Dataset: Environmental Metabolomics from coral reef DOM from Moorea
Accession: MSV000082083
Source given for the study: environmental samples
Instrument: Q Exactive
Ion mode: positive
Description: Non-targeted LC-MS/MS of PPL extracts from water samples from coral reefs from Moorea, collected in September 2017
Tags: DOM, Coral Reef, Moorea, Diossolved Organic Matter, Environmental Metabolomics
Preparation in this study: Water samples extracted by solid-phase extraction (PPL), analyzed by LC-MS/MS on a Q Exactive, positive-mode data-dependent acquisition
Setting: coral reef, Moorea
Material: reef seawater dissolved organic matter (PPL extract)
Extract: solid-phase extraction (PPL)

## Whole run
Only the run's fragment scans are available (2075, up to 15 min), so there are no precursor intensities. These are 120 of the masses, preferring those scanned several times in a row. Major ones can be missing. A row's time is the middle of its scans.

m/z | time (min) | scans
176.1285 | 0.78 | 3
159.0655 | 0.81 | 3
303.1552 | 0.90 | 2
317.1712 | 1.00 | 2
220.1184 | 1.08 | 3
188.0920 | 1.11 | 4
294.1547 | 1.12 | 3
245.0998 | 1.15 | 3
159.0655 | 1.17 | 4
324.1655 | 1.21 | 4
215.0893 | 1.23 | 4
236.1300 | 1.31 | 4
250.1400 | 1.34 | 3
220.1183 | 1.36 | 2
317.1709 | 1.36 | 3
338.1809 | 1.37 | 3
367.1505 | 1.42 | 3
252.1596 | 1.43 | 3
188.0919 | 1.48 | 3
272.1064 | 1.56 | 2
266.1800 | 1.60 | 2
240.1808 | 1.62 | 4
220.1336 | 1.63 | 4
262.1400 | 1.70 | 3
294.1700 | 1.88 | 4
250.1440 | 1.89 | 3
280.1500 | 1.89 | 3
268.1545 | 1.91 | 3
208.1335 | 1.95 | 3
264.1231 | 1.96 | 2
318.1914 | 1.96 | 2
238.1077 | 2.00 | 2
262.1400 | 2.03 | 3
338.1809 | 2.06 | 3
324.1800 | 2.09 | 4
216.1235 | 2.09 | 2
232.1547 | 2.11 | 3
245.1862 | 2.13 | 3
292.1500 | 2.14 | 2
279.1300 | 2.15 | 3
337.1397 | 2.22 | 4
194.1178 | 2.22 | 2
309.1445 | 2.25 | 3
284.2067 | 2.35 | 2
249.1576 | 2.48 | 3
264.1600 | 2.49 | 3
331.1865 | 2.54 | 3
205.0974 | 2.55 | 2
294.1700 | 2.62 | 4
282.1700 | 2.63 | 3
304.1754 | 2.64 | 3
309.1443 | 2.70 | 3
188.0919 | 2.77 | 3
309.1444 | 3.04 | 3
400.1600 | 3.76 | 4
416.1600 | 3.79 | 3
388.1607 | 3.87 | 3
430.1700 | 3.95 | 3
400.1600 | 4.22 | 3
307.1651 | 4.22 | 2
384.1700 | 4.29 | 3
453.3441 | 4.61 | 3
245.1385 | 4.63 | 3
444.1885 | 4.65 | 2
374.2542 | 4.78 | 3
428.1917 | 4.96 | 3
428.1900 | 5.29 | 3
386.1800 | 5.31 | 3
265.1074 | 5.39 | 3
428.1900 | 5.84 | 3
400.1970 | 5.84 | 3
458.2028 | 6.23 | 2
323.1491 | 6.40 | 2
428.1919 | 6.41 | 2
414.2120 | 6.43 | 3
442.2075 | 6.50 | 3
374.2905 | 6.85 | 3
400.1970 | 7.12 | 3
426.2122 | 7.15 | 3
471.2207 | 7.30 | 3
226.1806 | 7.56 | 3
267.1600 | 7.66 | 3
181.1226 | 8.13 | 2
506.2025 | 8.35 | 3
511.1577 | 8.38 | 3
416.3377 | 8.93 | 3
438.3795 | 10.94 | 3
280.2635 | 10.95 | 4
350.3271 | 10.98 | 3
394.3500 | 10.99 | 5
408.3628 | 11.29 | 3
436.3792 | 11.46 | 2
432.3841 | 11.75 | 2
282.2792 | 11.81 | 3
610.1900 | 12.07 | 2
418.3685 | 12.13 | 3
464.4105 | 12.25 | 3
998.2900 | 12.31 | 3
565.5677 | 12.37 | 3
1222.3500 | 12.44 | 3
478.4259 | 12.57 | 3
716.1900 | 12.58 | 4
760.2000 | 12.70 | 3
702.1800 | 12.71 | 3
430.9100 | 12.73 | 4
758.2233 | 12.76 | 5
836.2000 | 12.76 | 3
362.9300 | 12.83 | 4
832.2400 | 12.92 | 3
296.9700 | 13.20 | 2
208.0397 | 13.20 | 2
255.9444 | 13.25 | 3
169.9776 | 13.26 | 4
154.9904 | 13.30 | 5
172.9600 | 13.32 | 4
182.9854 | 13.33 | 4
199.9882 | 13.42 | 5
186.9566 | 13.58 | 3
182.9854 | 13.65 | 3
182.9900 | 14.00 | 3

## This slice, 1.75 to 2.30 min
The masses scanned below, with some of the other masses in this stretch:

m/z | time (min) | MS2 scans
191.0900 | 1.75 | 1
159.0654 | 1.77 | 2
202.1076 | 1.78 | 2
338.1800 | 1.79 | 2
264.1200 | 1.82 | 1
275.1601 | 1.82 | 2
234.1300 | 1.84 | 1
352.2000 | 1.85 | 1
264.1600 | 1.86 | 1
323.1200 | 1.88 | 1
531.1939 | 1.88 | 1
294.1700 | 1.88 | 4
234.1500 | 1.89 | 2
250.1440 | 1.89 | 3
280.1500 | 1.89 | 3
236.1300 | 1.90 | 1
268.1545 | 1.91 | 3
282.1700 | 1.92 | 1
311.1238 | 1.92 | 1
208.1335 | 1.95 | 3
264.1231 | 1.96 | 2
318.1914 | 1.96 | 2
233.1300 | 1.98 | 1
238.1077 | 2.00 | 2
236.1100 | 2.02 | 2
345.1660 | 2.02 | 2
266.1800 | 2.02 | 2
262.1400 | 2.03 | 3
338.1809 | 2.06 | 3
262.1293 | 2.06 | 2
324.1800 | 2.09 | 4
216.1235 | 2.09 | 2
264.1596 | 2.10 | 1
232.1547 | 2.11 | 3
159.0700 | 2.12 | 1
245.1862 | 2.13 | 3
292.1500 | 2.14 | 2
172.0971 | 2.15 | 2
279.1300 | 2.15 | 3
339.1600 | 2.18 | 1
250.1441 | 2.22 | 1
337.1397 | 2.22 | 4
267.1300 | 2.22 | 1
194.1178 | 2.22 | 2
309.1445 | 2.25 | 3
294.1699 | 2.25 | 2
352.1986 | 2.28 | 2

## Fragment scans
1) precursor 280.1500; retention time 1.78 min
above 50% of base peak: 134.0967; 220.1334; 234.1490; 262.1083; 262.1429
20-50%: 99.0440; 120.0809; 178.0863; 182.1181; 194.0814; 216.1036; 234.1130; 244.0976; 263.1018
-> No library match. Formula: undetermined. Fragments with one fitting formula: 134.0967 C9H12N+, 99.0440 C5H7O2+.

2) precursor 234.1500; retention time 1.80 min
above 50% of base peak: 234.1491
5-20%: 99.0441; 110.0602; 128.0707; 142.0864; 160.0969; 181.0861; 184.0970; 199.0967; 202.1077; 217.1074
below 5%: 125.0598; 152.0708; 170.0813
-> Best ion formula, uncertain: C14H20NO2+. A better scan would help confirm this. (p = 0.84).
Assigned peaks:
  99.0441 C5H7O2+
  110.0602 C6H8NO+
  125.0598 C7H9O2+
  128.0707 C6H10NO2+
  142.0864 C7H12NO2+ loss of C7H8
  152.0708 C8H10NO2+ loss of C6H10
  234.1491 C14H20NO2+ (precursor)

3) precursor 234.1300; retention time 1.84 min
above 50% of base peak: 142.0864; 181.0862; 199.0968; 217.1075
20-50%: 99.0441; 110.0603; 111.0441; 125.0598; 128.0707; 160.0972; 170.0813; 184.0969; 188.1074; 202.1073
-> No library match. Formula: undetermined.

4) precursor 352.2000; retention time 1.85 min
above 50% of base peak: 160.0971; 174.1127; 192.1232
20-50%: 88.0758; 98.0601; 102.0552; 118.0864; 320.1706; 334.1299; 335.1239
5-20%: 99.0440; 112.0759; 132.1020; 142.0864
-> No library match. Formula: undetermined. Fragments with one fitting formula: 174.1127 C8H16NO3+, 160.0971 C7H14NO3+, 142.0864 C7H12NO2+, 132.1020 C6H14NO2+, 118.0864 C5H12NO2+, 112.0759 C6H10NO+, 102.0552 C4H8NO2+, 99.0440 C5H7O2+, 98.0601 C5H8NO+, 88.0758 C4H10NO+.

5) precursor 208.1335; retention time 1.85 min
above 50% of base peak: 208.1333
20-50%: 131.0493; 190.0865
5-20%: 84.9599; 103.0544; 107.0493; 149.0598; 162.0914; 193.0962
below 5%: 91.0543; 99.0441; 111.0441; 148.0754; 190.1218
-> Ion formula C12H18NO2+; adduct and structure open. (p = 1.00).
Assigned peaks:
  91.0543 C7H7+
  99.0441 C5H7O2+
  103.0544 C8H7+
  107.0493 C7H7O+
  111.0441 C6H7O2+ loss of C6H11N
  131.0493 C9H7O+
  148.0754 C9H10NO+ loss of C3H8O
  149.0598 C9H9O2+ loss of C3H9N
  162.0914 C10H12NO+ loss of C2H6O
  208.1333 C12H18NO2+ (precursor)

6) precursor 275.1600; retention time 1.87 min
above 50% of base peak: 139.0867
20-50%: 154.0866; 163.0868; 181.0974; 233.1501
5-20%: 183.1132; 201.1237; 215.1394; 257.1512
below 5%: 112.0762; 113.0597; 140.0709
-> Ion formula C12H23N2O5+; adduct and structure open. (p = 0.95).
Assigned peaks:
  112.0762 C6H10NO+
  113.0597 C6H9O2+
  139.0867 C7H11N2O+
  140.0709 C7H10NO2+
  154.0866 C8H12NO2+
  163.0868 C9H11N2O+
  181.0974 C9H13N2O2+
  183.1132 C9H15N2O2+ loss of C3H8O3
  201.1237 C9H17N2O3+ loss of C3H6O2
  215.1394 C10H19N2O3+ loss of C2H4O2
  233.1501 C10H21N2O4+ loss of C2H2O

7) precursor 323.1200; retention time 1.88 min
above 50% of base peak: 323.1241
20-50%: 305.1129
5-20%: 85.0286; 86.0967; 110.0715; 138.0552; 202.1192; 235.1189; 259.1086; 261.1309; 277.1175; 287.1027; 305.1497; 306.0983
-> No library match. Formula: undetermined. Fragments with one fitting formula: 138.0552 C7H8NO2+, 110.0715 C5H8N3+, 86.0967 C5H12N+, 85.0286 C4H5O2+. Commonly read as 110.0715 (histidine immonium), 86.0967 (leucine or isoleucine immonium), though other structures fit.

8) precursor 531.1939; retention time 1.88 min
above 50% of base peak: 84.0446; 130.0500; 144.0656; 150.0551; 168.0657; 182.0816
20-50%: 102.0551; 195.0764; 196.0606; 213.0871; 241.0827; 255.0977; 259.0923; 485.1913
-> C21H31N4O12+; most likely C21H30N4O12 as [M+H]+. No structure assigned. (p = 0.91).
Assigned peaks:
  84.0446 C4H6NO+
  102.0551 C4H8NO2+
  130.0500 C5H8NO3+
  144.0656 C6H10NO3+
  150.0551 C8H8NO2+
  168.0657 C8H10NO3+
  182.0816 C9H12NO3+
  195.0764 C9H11N2O3+
  196.0606 C9H10NO4+
  213.0871 C9H13N2O4+
  241.0827 C10H13N2O5+
  255.0977 C11H15N2O5+
  259.0923 C10H15N2O6+

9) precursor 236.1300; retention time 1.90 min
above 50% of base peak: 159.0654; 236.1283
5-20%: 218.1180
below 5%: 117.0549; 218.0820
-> C13H18NO3+; most likely C13H17NO3 as [M+H]+. No structure assigned.

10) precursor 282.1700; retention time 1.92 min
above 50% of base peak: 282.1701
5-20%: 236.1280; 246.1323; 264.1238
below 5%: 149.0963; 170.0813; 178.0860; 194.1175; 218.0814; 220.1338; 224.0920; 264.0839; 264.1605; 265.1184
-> C15H24NO4+; most likely C15H23NO4 as [M+H]+. No structure assigned. (p = 0.89).
Assigned peaks:
  149.0963 C10H13O+
  170.0813 C8H12NO3+
  178.0860 C10H12NO2+
  194.1175 C11H16NO2+ loss of C4H8O2
  220.1338 C13H18NO2+ loss of C2H6O2
  224.0920 C11H14NO4+ loss of C4H10
  236.1280 C13H18NO3+ loss of C2H6O
  264.1605 C15H22NO3+ loss of H2O
  282.1701 C15H24NO4+ (precursor)

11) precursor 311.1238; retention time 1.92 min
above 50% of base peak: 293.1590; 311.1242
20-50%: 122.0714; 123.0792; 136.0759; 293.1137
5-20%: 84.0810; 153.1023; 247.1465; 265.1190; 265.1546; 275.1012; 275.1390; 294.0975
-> Best ion formula, uncertain: C14H19N2O6+.

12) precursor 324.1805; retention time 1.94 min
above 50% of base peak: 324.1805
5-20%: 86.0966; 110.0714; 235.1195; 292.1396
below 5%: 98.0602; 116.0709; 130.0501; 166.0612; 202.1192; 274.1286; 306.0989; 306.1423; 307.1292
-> Best ion formula, uncertain: C17H26NO5+. This ion alone may not settle the call.

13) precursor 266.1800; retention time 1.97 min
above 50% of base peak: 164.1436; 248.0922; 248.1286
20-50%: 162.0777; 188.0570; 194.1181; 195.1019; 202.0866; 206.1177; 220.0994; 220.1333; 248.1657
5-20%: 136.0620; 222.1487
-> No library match. Formula: undetermined.

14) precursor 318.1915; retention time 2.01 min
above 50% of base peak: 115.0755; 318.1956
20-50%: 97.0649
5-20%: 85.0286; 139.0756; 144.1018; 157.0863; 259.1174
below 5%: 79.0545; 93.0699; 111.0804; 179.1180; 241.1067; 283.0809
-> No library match. Ranked ion formulas (unconfirmed): C15H28NO6+ 0.79. Assuming C15H28NO6+: assigned product ions: 259.1174 C12H19O6+, 241.1067 C12H17O5+, 157.0863 C8H13O3+, 144.1018 C7H14NO2+, 139.0756 C8H11O2+, 115.0755 C6H11O2+, 111.0804 C7H11O+, 97.0649 C6H9O+, 93.0699 C7H9+, 85.0286 C4H5O2+, 79.0545 C6H7+. Mass differences fit C3H9N to 259.1174.

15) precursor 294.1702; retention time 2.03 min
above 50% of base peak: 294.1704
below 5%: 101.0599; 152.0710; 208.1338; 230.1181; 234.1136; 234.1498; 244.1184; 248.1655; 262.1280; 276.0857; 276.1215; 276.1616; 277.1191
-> Ion formula C16H24NO4+; adduct and structure open. A better scan would help confirm this. (p = 0.97).
Assigned peaks:
  101.0599 C5H9O2+
  152.0710 C8H10NO2+
  208.1338 C12H18NO2+ loss of C4H6O2
  230.1181 C14H16NO2+
  234.1136 C13H16NO3+ loss of C3H8O
  234.1498 C14H20NO2+ loss of C2H4O2
  248.1655 C15H22NO2+ loss of CH2O2
  294.1704 C16H24NO4+ (precursor)

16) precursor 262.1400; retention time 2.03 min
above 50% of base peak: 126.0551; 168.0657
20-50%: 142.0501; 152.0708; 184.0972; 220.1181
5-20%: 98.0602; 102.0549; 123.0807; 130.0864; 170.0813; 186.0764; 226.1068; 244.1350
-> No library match. Formula: undetermined. Fragments with one fitting formula: 170.0813 C8H12NO3+, 168.0657 C8H10NO3+, 152.0708 C8H10NO2+, 142.0501 C6H8NO3+, 130.0864 C6H12NO2+, 126.0551 C6H8NO2+, 123.0807 C8H11O+, 102.0549 C4H8NO2+, 98.0602 C5H8NO+.

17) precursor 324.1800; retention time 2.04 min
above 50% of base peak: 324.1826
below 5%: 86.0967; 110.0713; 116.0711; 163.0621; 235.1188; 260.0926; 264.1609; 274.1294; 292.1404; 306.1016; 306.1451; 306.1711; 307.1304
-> Best ion formula, uncertain: C17H26NO5+. A better scan would help confirm this.

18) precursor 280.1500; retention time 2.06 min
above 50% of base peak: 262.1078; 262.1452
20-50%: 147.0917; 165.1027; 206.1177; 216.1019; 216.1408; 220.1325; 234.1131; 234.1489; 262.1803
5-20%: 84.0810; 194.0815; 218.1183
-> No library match. Formula: undetermined. Fragments with one fitting formula: 165.1027 C9H13N2O+, 84.0810 C5H10N+. Commonly read as 84.0810 (lysine or pipecolate immonium), though other structures fit.

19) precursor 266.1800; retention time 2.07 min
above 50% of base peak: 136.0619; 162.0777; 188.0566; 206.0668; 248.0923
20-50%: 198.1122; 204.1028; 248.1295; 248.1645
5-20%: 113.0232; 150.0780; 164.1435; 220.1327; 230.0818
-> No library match. Formula: undetermined.

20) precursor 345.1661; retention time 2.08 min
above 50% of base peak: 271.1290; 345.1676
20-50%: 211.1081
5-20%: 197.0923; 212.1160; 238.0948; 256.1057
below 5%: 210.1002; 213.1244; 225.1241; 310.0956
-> C15H25N2O7+; most likely C15H24N2O7 as [M+H]+. No structure assigned. (p = 0.87).
Assigned peaks:
  197.0923 C9H13N2O3+
  211.1081 C10H15N2O3+
  212.1160 C10H16N2O3+•
  213.1244 C10H17N2O3+
  225.1241 C11H17N2O3+
  256.1057 C11H16N2O5+•
  271.1290 C12H19N2O5+ loss of C3H6O2
  345.1676 C15H25N2O7+ (precursor)

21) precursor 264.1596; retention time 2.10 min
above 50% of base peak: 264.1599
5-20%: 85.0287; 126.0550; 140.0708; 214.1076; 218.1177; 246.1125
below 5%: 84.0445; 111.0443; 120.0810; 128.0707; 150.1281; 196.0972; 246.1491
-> Best ion formula, uncertain: C15H22NO3+. (p = 0.76).
Assigned peaks:
  84.0445 C4H6NO+
  85.0287 C4H5O2+
  111.0443 C6H7O2+
  120.0810 C8H10N+
  126.0550 C6H8NO2+
  128.0707 C6H10NO2+
  140.0708 C7H10NO2+
  150.1281 C10H16N+
  196.0972 C10H14NO3+ loss of C5H8
  218.1177 C13H16NO2+ loss of C2H6O
  246.1491 C15H20NO2+ loss of H2O
  264.1599 C15H22NO3+ (precursor)

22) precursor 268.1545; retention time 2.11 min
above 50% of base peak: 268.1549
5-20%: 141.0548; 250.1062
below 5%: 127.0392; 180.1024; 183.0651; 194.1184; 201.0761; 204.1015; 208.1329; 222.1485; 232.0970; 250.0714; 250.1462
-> Ion formula C14H22NO4+; adduct and structure open. (p = 0.99).
Assigned peaks:
  127.0392 C6H7O3+
  141.0548 C7H9O3+
  180.1024 C10H14NO2+ loss of C4H8O2
  183.0651 C9H11O4+ loss of C5H11N
  194.1184 C11H16NO2+ loss of C3H6O2
  204.1015 C12H14NO2+
  208.1329 C12H18NO2+ loss of C2H4O2
  222.1485 C13H20NO2+ loss of CH2O2
  268.1549 C14H22NO4+ (precursor)

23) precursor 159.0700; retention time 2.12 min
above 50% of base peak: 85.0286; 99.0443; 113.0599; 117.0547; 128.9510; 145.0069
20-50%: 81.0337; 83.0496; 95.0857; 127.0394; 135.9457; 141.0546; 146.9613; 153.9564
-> Likely inorganic or metal-containing ion. A better scan would help confirm this. (p = 0.78)

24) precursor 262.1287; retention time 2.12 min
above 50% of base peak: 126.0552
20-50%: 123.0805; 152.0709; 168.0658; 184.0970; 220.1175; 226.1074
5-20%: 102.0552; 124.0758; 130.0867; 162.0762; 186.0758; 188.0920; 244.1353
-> Ion formula C11H20NO6+; adduct and structure open. (p = 1.00).
Assigned peaks:
  102.0552 C4H8NO2+
  123.0805 C8H11O+
  124.0758 C7H10NO+
  126.0552 C6H8NO2+
  130.0867 C6H12NO2+
  152.0709 C8H10NO2+
  162.0762 C6H12NO4+
  168.0658 C8H10NO3+
  184.0970 C9H14NO3+ loss of C2H6O3
  186.0758 C8H12NO4+ loss of C3H8O2
  188.0920 C8H14NO4+ loss of C3H6O2
  220.1175 C9H18NO5+ loss of C2H2O
  226.1074 C11H16NO4+ loss of 2 H2O

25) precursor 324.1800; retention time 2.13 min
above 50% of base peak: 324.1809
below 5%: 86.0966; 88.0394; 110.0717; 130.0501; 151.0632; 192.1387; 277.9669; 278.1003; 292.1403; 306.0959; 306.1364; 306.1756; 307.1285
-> Best ion formula, uncertain: C17H26NO5+. This ion alone may not settle the call.

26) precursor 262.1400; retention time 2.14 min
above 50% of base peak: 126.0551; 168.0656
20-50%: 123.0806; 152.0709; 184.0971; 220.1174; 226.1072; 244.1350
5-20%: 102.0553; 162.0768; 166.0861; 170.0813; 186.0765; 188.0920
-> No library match. Formula: undetermined. Fragments with one fitting formula: 170.0813 C8H12NO3+, 168.0656 C8H10NO3+, 152.0709 C8H10NO2+, 126.0551 C6H8NO2+, 123.0806 C8H11O+, 102.0553 C4H8NO2+.

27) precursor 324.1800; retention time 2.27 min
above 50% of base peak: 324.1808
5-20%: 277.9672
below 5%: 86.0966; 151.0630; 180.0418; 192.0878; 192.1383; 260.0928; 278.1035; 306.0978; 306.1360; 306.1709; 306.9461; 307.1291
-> Best ion formula, uncertain: C17H26NO5+. A better scan would help confirm this.

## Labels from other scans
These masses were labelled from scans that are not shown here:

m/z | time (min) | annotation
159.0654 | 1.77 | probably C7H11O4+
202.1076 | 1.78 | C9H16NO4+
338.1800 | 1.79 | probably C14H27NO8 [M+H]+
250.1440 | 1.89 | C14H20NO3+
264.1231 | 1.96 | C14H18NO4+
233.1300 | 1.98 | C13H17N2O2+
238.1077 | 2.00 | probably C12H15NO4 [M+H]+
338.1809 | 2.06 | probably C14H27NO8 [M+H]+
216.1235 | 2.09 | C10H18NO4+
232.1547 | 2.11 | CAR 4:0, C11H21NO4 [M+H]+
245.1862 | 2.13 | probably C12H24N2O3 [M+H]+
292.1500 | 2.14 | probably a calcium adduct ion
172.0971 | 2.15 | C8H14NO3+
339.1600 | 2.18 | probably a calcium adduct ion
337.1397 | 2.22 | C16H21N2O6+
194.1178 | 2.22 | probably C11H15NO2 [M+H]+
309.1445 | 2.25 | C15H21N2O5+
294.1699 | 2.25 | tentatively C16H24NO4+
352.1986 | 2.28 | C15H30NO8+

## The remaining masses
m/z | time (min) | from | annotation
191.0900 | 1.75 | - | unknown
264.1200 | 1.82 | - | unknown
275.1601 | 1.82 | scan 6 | C12H23N2O5+
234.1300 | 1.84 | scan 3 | unknown
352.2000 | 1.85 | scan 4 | unknown
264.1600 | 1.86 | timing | probably [M+H-H2O]+ of the molecule that gives 282.1700 (C15H23NO4)
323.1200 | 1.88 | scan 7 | unknown
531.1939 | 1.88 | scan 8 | probably C21H30N4O12 [M+H]+
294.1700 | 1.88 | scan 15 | probably C16H24NO4+
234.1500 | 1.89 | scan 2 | tentatively C14H20NO2+
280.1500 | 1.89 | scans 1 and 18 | unknown
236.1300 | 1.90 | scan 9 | probably C13H17NO3 [M+H]+
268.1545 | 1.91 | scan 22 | C14H22NO4+
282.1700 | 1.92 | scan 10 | probably C15H23NO4 [M+H]+
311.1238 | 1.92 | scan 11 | tentatively C14H19N2O6+
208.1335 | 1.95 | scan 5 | C12H18NO2+
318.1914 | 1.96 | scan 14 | unknown
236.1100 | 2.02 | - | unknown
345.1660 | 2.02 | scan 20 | probably C15H24N2O7 [M+H]+
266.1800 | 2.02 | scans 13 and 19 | unknown
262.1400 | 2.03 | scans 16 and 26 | unknown
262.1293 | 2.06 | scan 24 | C11H20NO6+
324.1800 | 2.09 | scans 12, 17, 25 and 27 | tentatively C17H26NO5+
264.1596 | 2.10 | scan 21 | tentatively C15H22NO3+
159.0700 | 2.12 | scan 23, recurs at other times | probably an inorganic or metal-containing ion (perhaps background, or a peak's tail)
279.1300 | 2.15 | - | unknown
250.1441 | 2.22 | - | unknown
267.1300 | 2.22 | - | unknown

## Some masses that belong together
- At 1.92 min, 2 masses probably come from one molecule, C15H23NO4: 282.1700 [M+H]+ and 264.1600 [M+H-H2O]+.